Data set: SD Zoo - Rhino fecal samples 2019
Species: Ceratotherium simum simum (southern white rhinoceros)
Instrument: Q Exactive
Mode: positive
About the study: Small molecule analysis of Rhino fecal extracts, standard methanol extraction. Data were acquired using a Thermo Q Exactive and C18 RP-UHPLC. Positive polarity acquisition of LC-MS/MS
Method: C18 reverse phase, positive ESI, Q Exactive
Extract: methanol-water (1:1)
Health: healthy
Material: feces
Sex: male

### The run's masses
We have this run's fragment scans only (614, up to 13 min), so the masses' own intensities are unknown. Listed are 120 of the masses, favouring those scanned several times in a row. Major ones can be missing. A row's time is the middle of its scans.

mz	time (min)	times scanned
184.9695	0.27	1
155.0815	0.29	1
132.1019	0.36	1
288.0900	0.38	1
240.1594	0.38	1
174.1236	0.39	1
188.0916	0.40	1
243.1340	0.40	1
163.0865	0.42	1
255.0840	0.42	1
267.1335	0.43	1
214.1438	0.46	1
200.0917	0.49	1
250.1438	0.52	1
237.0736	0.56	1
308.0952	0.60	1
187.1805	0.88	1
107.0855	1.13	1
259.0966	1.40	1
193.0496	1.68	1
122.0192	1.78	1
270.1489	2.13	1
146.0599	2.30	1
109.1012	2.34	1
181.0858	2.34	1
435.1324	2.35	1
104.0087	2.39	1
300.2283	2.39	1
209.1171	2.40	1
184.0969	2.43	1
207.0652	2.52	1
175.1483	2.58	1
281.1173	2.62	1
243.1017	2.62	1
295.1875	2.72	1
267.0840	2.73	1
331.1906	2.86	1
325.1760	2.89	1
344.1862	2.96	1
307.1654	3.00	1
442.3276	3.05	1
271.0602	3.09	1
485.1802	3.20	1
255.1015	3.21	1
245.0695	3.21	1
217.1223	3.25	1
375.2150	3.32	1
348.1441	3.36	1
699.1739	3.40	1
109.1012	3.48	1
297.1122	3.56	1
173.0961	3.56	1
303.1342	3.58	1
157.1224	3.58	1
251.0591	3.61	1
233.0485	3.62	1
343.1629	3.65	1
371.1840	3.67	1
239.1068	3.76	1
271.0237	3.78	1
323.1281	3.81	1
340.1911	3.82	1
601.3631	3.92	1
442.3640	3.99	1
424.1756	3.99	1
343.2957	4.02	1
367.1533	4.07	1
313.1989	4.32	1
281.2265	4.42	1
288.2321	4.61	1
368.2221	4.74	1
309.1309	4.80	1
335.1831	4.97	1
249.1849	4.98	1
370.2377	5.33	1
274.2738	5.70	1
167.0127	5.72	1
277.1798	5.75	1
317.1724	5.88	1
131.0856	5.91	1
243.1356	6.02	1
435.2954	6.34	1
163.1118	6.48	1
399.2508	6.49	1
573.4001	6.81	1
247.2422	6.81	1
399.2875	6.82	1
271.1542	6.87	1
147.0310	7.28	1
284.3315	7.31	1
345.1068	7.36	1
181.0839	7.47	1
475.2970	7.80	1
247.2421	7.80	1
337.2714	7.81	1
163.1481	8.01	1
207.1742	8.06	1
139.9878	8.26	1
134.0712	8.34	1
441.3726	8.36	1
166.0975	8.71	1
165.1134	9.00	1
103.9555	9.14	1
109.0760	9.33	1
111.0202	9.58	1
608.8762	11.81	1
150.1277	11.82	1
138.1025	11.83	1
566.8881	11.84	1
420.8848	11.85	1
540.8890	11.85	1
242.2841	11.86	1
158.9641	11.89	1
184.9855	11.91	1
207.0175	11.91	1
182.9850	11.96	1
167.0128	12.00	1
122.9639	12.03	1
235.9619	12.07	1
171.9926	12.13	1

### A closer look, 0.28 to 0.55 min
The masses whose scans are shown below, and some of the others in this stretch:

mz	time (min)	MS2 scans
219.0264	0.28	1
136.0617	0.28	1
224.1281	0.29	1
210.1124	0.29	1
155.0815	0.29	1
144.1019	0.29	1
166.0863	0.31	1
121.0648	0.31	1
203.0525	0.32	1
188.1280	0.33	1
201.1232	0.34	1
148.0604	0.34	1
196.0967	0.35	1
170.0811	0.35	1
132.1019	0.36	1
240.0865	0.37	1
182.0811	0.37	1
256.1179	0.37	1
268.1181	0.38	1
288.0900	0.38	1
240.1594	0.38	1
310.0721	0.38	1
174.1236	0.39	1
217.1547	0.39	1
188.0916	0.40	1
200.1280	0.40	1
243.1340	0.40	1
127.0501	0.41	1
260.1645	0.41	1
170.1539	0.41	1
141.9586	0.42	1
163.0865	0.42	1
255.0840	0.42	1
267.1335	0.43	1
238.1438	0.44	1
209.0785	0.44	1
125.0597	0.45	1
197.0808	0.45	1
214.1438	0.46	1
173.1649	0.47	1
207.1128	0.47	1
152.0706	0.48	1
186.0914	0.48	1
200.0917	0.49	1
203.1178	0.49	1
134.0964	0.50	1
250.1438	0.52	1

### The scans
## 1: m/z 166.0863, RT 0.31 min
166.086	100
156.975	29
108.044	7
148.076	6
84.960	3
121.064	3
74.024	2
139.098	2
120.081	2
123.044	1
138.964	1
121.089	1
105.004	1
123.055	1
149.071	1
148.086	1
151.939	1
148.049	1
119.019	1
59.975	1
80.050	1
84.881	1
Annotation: Ion C9H12NO2+, likely [M+H]+ of C9H11NO2; structure open.

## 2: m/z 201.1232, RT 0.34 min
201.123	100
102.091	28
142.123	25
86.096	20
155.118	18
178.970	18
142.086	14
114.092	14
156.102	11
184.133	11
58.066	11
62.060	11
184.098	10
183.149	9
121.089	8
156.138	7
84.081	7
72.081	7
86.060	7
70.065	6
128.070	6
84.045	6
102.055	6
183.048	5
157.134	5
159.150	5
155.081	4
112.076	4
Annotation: Composition C9H17N2O3+; not identified further. Confidence 0.98.
Peak formulas, by exact mass:
58.066 C3H8N+
62.060 C2H8NO+
70.065 C4H8N+
72.081 C4H10N+
84.045 C4H6NO+
84.081 C5H10N+
86.060 C4H8NO+
86.096 C5H12N+
102.055 C4H8NO2+ (C5H9NO lost)
102.091 C5H12NO+ (C4H5NO2 lost)
112.076 C6H10NO+ (C3H7NO2 lost)
114.092 C6H12NO+ (C3H5NO2 lost)
121.089 C8H11N+•
128.070 C6H10NO2+ (C3H7NO lost)
142.086 C7H12NO2+ (C2H5NO lost)
142.123 C8H16NO+ (CHNO2 lost)
155.081 C7H11N2O2+ (C2H6O lost)
155.118 C8H15N2O+ (CH2O2 lost)
156.102 C8H14NO2+ (CH3NO lost)
157.134 C8H17N2O+ (CO2 lost)
184.098 C9H14NO3+ (NH3 lost)
201.123 C9H17N2O3+ (precursor)

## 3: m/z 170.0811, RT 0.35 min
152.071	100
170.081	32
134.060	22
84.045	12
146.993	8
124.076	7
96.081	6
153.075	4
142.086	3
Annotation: C8H11NO3, [M+H]+: pyridoxine or an isomer (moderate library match). Cc1ncc(CO)c(CO)c1O. Compound class: Organoheterocyclic compounds / Pyridines and derivatives.
Peak formulas, by exact mass:
96.081 C6H10N+ (C2H2O3 lost)
124.076 C7H10NO+ (CH2O2 lost)
134.060 C8H8NO+ (2 H2O lost)
152.071 C8H10NO2+ (H2O lost)
170.081 C8H12NO3+ (precursor)

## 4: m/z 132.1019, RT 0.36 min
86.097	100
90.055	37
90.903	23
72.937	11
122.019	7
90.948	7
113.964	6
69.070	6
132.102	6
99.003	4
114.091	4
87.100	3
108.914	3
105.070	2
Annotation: Ion C6H14NO2+, likely [M+H]+ of C6H13NO2; structure open. Confidence 0.95. Class: Carboxylic acids and derivatives.
Chance of each structure for C6H13NO2 [M+H]+:
Leucine, CC(C)CC(N)C(=O)O, p=0.29
Isoleucine, CCC(C)C(N)C(=O)O, p=0.13
Norleucine, CCCCC(N)C(=O)O, p=0.03
something else, p=0.55
Peak formulas, by exact mass:
69.070 C5H9+ (CH5NO2 lost)
86.097 C5H12N+ (CH2O2 lost)
90.055 C3H8NO2+ (C3H6 lost)
132.102 C6H14NO2+ (precursor)

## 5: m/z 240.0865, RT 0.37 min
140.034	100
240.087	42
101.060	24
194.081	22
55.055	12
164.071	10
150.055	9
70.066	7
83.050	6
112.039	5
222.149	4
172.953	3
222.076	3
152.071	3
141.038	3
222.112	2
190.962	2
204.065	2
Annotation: Ion C11H14NO5+, likely [M+H]+ of C11H13NO5; structure open. Confidence 0.96.
Peak formulas, by exact mass:
55.055 C4H7+
70.066 C4H8N+
83.050 C5H7O+
101.060 C5H9O2+
112.039 C5H6NO2+
140.034 C6H6NO3+
150.055 C8H8NO2+ (C3H6O3 lost)
164.071 C9H10NO2+ (C2H4O3 lost)
194.081 C10H12NO3+ (CH2O2 lost)
240.087 C11H14NO5+ (precursor)

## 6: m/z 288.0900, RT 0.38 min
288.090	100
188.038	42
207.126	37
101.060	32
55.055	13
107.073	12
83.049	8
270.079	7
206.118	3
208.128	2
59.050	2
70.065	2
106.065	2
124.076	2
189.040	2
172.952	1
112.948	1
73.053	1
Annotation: Best formula C12H17NO5S as [M+H]+; not identified further.
Peak formulas, by exact mass:
55.055 C4H7+
59.050 C3H7O+
70.065 C4H8N+
83.049 C5H7O+
101.060 C5H9O2+
106.065 C7H8N+
107.073 C7H9N+•
188.038 C7H10NO3S+
206.118 C12H16NO2+ (H2O3S lost)
207.126 C12H17NO2+•
270.079 C12H16NO4S+ (H2O lost)
288.090 C12H18NO5S+ (precursor)

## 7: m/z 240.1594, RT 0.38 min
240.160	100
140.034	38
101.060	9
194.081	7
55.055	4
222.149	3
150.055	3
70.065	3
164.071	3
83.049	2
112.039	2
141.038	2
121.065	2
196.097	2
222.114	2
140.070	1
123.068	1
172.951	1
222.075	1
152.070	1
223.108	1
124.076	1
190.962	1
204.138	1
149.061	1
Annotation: Best ion formula, uncertain: C13H22NO3+. Confidence 0.86.
Peak formulas, by exact mass:
55.055 C4H7+
70.065 C4H8N+
83.049 C5H7O+
101.060 C5H9O2+
112.039 C5H6NO2+
121.065 C8H9O+
140.034 C6H6NO3+
196.097 C10H14NO3+ (C3H8 lost)
222.149 C13H20NO2+ (H2O lost)
240.160 C13H22NO3+ (precursor)

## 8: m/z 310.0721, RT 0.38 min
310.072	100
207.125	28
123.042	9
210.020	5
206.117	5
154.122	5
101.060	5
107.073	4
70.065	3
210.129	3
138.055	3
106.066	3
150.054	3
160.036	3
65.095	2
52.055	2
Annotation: Elutes with scan 6, and the two masses fit one molecule, C12H17NO5S, as [M+H]+ there and [M+Na]+ here. From this scan alone: Low-mass fragments fit 138.055 C7H8NO2+, 106.066 C7H8N+, 101.060 C5H9O2+, 70.065 C4H8N+. Tentative formulas, best first: C12H17NNaO5S+, score 0.15.

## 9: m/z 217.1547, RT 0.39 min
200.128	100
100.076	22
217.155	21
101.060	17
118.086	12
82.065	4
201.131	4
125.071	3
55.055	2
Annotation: Ion C10H21N2O3+, likely [M+H]+ of C10H20N2O3; structure open. Confidence 0.95.
Chance of each structure for C10H20N2O3 [M+H]+:
5-(5-aminopentanoylamino)pentanoic acid, NCCCCC(=O)NCCCCC(=O)O, p=0.26
2-(5-aminopentanoylamino)-3-methylbutanoic acid, CC(C)C(NC(=O)CCCCN)C(=O)O, p=0.04
something else, p=0.70
Peak formulas, by exact mass:
82.065 C5H8N+
100.076 C5H10NO+
101.060 C5H9O2+
118.086 C5H12NO2+ (C5H9NO lost)
200.128 C10H18NO3+ (NH3 lost)
217.155 C10H21N2O3+ (precursor)

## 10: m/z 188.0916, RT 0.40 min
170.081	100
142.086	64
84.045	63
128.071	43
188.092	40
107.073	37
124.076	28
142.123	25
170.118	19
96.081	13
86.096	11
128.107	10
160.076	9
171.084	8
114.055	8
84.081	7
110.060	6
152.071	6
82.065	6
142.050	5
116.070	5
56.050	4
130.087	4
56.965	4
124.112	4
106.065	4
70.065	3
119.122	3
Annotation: Ion C8H14NO4+, likely [M+H]+ of C8H13NO4; structure open. Confidence 0.78.
Peak formulas, by exact mass:
56.050 C3H6N+
82.065 C5H8N+
84.045 C4H6NO+
84.081 C5H10N+
86.096 C5H12N+
96.081 C6H10N+ (C2H4O4 lost)
107.073 C7H9N+•
110.060 C6H8NO+ (C2H6O3 lost)
114.055 C5H8NO2+ (C3H6O2 lost)
116.070 C5H10NO2+ (C3H4O2 lost)
124.076 C7H10NO+ (CH2O2 + H2O lost)
128.071 C6H10NO2+ (C2H4O2 lost)
142.050 C6H8NO3+ (C2H6O lost)
142.086 C7H12NO2+ (CH2O2 lost)
152.071 C8H10NO2+ (2 H2O lost)
170.081 C8H12NO3+ (H2O lost)
188.092 C8H14NO4+ (precursor)

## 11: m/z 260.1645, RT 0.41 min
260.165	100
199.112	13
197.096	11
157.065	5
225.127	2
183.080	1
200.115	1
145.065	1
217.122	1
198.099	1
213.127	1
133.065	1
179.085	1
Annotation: Composition C16H22NO2+; not identified further. Confidence 1.00. Class: Morphinans.
Peak formulas, by exact mass:
133.065 C9H9O+
145.065 C10H9O+
157.065 C11H9O+
183.080 C13H11O+
197.096 C14H13O+
199.112 C14H15O+ (C2H7NO lost)
213.127 C15H17O+ (CH5NO lost)
217.122 C14H17O2+ (C2H5N lost)
225.127 C16H17O+ (H2O + NH3 lost)
260.165 C16H22NO2+ (precursor)

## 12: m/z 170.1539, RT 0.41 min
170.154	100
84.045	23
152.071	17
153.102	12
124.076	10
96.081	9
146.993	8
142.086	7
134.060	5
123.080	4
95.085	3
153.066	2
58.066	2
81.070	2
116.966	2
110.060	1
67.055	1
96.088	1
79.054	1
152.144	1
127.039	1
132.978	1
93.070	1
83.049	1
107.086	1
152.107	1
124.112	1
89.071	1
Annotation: Ion C10H20NO+, likely [M+H]+ of C10H19NO; structure open.

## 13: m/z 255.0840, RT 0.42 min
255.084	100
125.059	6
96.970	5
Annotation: Best ion formula, uncertain: C10H16NaO6+. This ion alone may not settle the call. Confidence 0.86.
Peak formulas, by exact mass:
125.059 C7H9O2+
255.084 C10H16NaO6+ (precursor)

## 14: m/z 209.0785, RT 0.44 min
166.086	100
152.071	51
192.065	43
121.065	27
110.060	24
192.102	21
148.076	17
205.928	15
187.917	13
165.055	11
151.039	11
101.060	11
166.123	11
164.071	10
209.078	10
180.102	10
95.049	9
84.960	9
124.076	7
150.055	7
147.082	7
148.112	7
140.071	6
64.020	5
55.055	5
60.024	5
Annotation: Composition C9H14NaO4+; not identified further. This ion alone may not settle the call. Much of the strong signal is not assigned to this ion.

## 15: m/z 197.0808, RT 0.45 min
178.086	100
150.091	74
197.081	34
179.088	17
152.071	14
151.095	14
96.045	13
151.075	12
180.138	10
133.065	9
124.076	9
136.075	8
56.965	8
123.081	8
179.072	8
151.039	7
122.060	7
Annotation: Best ion formula, uncertain: C10H13O4+. Much of the strong signal is not assigned to this ion.

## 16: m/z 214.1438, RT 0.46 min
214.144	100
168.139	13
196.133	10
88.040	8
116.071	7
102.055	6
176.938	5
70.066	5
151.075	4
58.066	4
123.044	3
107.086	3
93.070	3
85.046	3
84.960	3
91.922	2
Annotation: Ion C11H20NO3+, likely [M+H]+ of C11H19NO3; structure open. Confidence 0.70.
Peak formulas, by exact mass:
58.066 C3H8N+
70.066 C4H8N+
88.040 C3H6NO2+
93.070 C7H9+
102.055 C4H8NO2+
107.086 C8H11+
116.071 C5H10NO2+ (C6H10O lost)
151.075 C9H11O2+
168.139 C10H18NO+ (CH2O2 lost)
196.133 C11H18NO2+ (H2O lost)
214.144 C11H20NO3+ (precursor)

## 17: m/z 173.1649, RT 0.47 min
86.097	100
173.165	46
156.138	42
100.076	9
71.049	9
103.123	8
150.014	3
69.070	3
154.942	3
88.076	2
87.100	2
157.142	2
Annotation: Ion C9H21N2O+, likely [M+H]+ of C9H20N2O; structure open. Confidence 0.99. Class: Carboximidic acids and derivatives.
Chance of each structure for C9H20N2O [M+H]+:
N-(5-aminopentyl)butanamide, CCCC(=O)NCCCCCN (in silico), p=0.11
N-(5-aminopentyl)-2-methylpropanamide, CC(C)C(=O)NCCCCCN, p=0.05
something else, p=0.84
Peak formulas, by exact mass:
71.049 C4H7O+
86.097 C5H12N+ (C4H9NO lost)
100.076 C5H10NO+ (C4H11N lost)
103.123 C5H15N2+ (C4H6O lost)
156.138 C9H18NO+ (NH3 lost)
173.165 C9H21N2O+ (precursor)

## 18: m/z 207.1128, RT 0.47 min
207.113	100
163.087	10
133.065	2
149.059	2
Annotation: Ion C11H15N2O2+, likely [M+H]+ of C11H14N2O2; structure open. Confidence 0.90.
Peak formulas, by exact mass:
133.065 C9H9O+ (C2H6N2O lost)
149.059 C9H9O2+ (C2H6N2 lost)
163.087 C9H11N2O+ (C2H4O lost)
207.113 C11H15N2O2+ (precursor)

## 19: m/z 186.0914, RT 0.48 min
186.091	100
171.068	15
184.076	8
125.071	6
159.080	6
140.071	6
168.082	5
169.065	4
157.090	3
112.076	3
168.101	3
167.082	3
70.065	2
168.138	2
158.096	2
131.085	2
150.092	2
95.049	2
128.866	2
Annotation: Losses from the precursor: NH3 to 169.065, H2O to 168.082, HCN to 159.080, CO to 158.096. Low-mass fragments fit 158.096 C11H12N+, 131.085 C10H11+.

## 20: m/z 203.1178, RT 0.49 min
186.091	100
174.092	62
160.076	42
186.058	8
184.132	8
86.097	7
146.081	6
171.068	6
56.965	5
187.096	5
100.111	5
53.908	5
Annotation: Ion C12H15N2O+, likely [M+H]+ of C12H14N2O; structure open. Confidence 0.99.
Chance of each structure for C12H14N2O [M+H]+:
Tetrahydroharmol, CC1NCCc2c1[nH]c1cc(O)ccc21, p=0.35
1-methyl-2,3,4,9-tetrahydro-1H-pyrido[3,4-b]indol-6-ol, CC1NCCc2c1[nH]c1ccc(O)cc21, p=0.09
1,2,3,4,5,6-hexahydroazepino[4,5-b]indol-8-ol, Oc1ccc2c3c([nH]c2c1)CCNCC3, p=0.08
1-methyl-2,3,4,9-tetrahydro-1H-pyrido[3,4-b]indol-5-ol, CC1NCCc2c1[nH]c1cccc(O)c21, p=0.05
something else, p=0.43
Peak formulas, by exact mass:
160.076 C10H10NO+ (C2H5N lost)
174.092 C11H12NO+ (CH3N lost)
186.091 C12H12NO+ (NH3 lost)

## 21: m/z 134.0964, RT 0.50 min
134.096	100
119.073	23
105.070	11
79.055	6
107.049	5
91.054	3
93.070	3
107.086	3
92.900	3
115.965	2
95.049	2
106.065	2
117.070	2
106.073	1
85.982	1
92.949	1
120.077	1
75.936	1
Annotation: Composition C9H12N+; not identified further. Confidence 1.00.
Chance of each structure:
Halostachine, CNCC(O)c1ccccc1 as [M+H-H2O]+, p=0.08
2-methyl-1H-azonine, Cc1ccccccc[nH]1 as [M+H]+, p=0.06
3-methyl-1H-azonine, Cc1cccccc[nH]c1 as [M+H]+, p=0.04
something else, p=0.82
Peak formulas, by exact mass:
79.055 C6H7+ (C3H5N lost)
91.054 C7H7+ (C2H5N lost)
93.070 C7H9+ (C2H3N lost)
105.070 C8H9+ (CH3N lost)
106.065 C7H8N+ (C2H4 lost)
107.086 C8H11+ (HCN lost)
117.070 C9H9+ (NH3 lost)
119.073 C8H9N+•
134.096 C9H12N+ (precursor)

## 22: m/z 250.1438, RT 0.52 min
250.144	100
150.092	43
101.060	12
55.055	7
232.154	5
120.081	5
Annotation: Composition C14H20NO3+; not identified further. Confidence 1.00.
Peak formulas, by exact mass:
55.055 C4H7+
101.060 C5H9O2+
120.081 C8H10N+
150.092 C9H12NO+
250.144 C14H20NO3+ (precursor)

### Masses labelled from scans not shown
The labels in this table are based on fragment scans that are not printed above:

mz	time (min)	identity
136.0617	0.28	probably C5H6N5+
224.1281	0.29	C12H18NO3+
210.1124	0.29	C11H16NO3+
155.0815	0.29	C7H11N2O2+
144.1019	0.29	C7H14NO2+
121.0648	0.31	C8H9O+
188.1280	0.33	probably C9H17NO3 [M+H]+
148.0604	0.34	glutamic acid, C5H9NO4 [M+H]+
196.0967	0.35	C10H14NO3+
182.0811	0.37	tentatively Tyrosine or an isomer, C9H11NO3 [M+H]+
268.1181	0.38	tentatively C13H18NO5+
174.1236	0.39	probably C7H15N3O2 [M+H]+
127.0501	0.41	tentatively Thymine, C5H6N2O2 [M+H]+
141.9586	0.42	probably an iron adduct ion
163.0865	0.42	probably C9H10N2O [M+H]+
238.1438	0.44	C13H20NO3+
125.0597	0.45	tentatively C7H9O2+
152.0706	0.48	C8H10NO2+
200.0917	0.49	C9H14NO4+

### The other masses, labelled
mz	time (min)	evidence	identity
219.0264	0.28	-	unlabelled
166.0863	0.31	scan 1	probably C9H11NO2 [M+H]+
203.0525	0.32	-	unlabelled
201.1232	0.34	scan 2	C9H17N2O3+
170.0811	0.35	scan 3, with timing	tentatively pyridoxine or an isomer, C8H11NO3 [M+H]+, though it may just be [M+H-H2O]+ of the molecule that gives 188.0916 (C8H13NO4)
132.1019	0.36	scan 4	probably C6H13NO2 [M+H]+
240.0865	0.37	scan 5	probably C11H13NO5 [M+H]+
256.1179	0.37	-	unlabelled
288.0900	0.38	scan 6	probably C12H17NO5S [M+H]+
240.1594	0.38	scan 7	tentatively C13H22NO3+
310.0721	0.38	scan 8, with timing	probably [M+Na]+ of the molecule that gives 288.0900 (C12H17NO5S)
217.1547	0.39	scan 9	probably C10H20N2O3 [M+H]+
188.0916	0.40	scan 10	probably C8H13NO4 [M+H]+
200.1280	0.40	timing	probably [M+H-NH3]+ of the molecule that gives 217.1547 (C10H20N2O3)
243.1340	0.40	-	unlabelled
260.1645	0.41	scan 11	C16H22NO2+
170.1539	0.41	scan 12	probably C10H19NO [M+H]+
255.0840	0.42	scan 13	tentatively C10H16NaO6+
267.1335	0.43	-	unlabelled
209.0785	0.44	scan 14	probably C9H14NaO4+ (the spectrum may be mixed)
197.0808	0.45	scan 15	tentatively C10H13O4+ (the spectrum may be mixed)
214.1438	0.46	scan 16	probably C11H19NO3 [M+H]+
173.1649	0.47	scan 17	probably C9H20N2O [M+H]+
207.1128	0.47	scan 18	probably C11H14N2O2 [M+H]+
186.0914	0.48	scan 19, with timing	probably [M+H-NH3]+ of the molecule that gives 203.1178 (C12H14N2O)
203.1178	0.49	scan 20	probably C12H14N2O [M+H]+
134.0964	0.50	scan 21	C9H12N+
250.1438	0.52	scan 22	C14H20NO3+

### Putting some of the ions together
- At 0.38 min, 2 masses probably come from one molecule, C12H17NO5S: 288.0900 [M+H]+ and 310.0721 [M+Na]+.
- At 0.39 min, 2 masses probably come from one molecule, C10H20N2O3: 217.1547 [M+H]+ and 200.1280 [M+H-NH3]+.
- At 0.49 min, 2 masses probably come from one molecule, C12H14N2O: 203.1178 [M+H]+ and 186.0914 [M+H-NH3]+.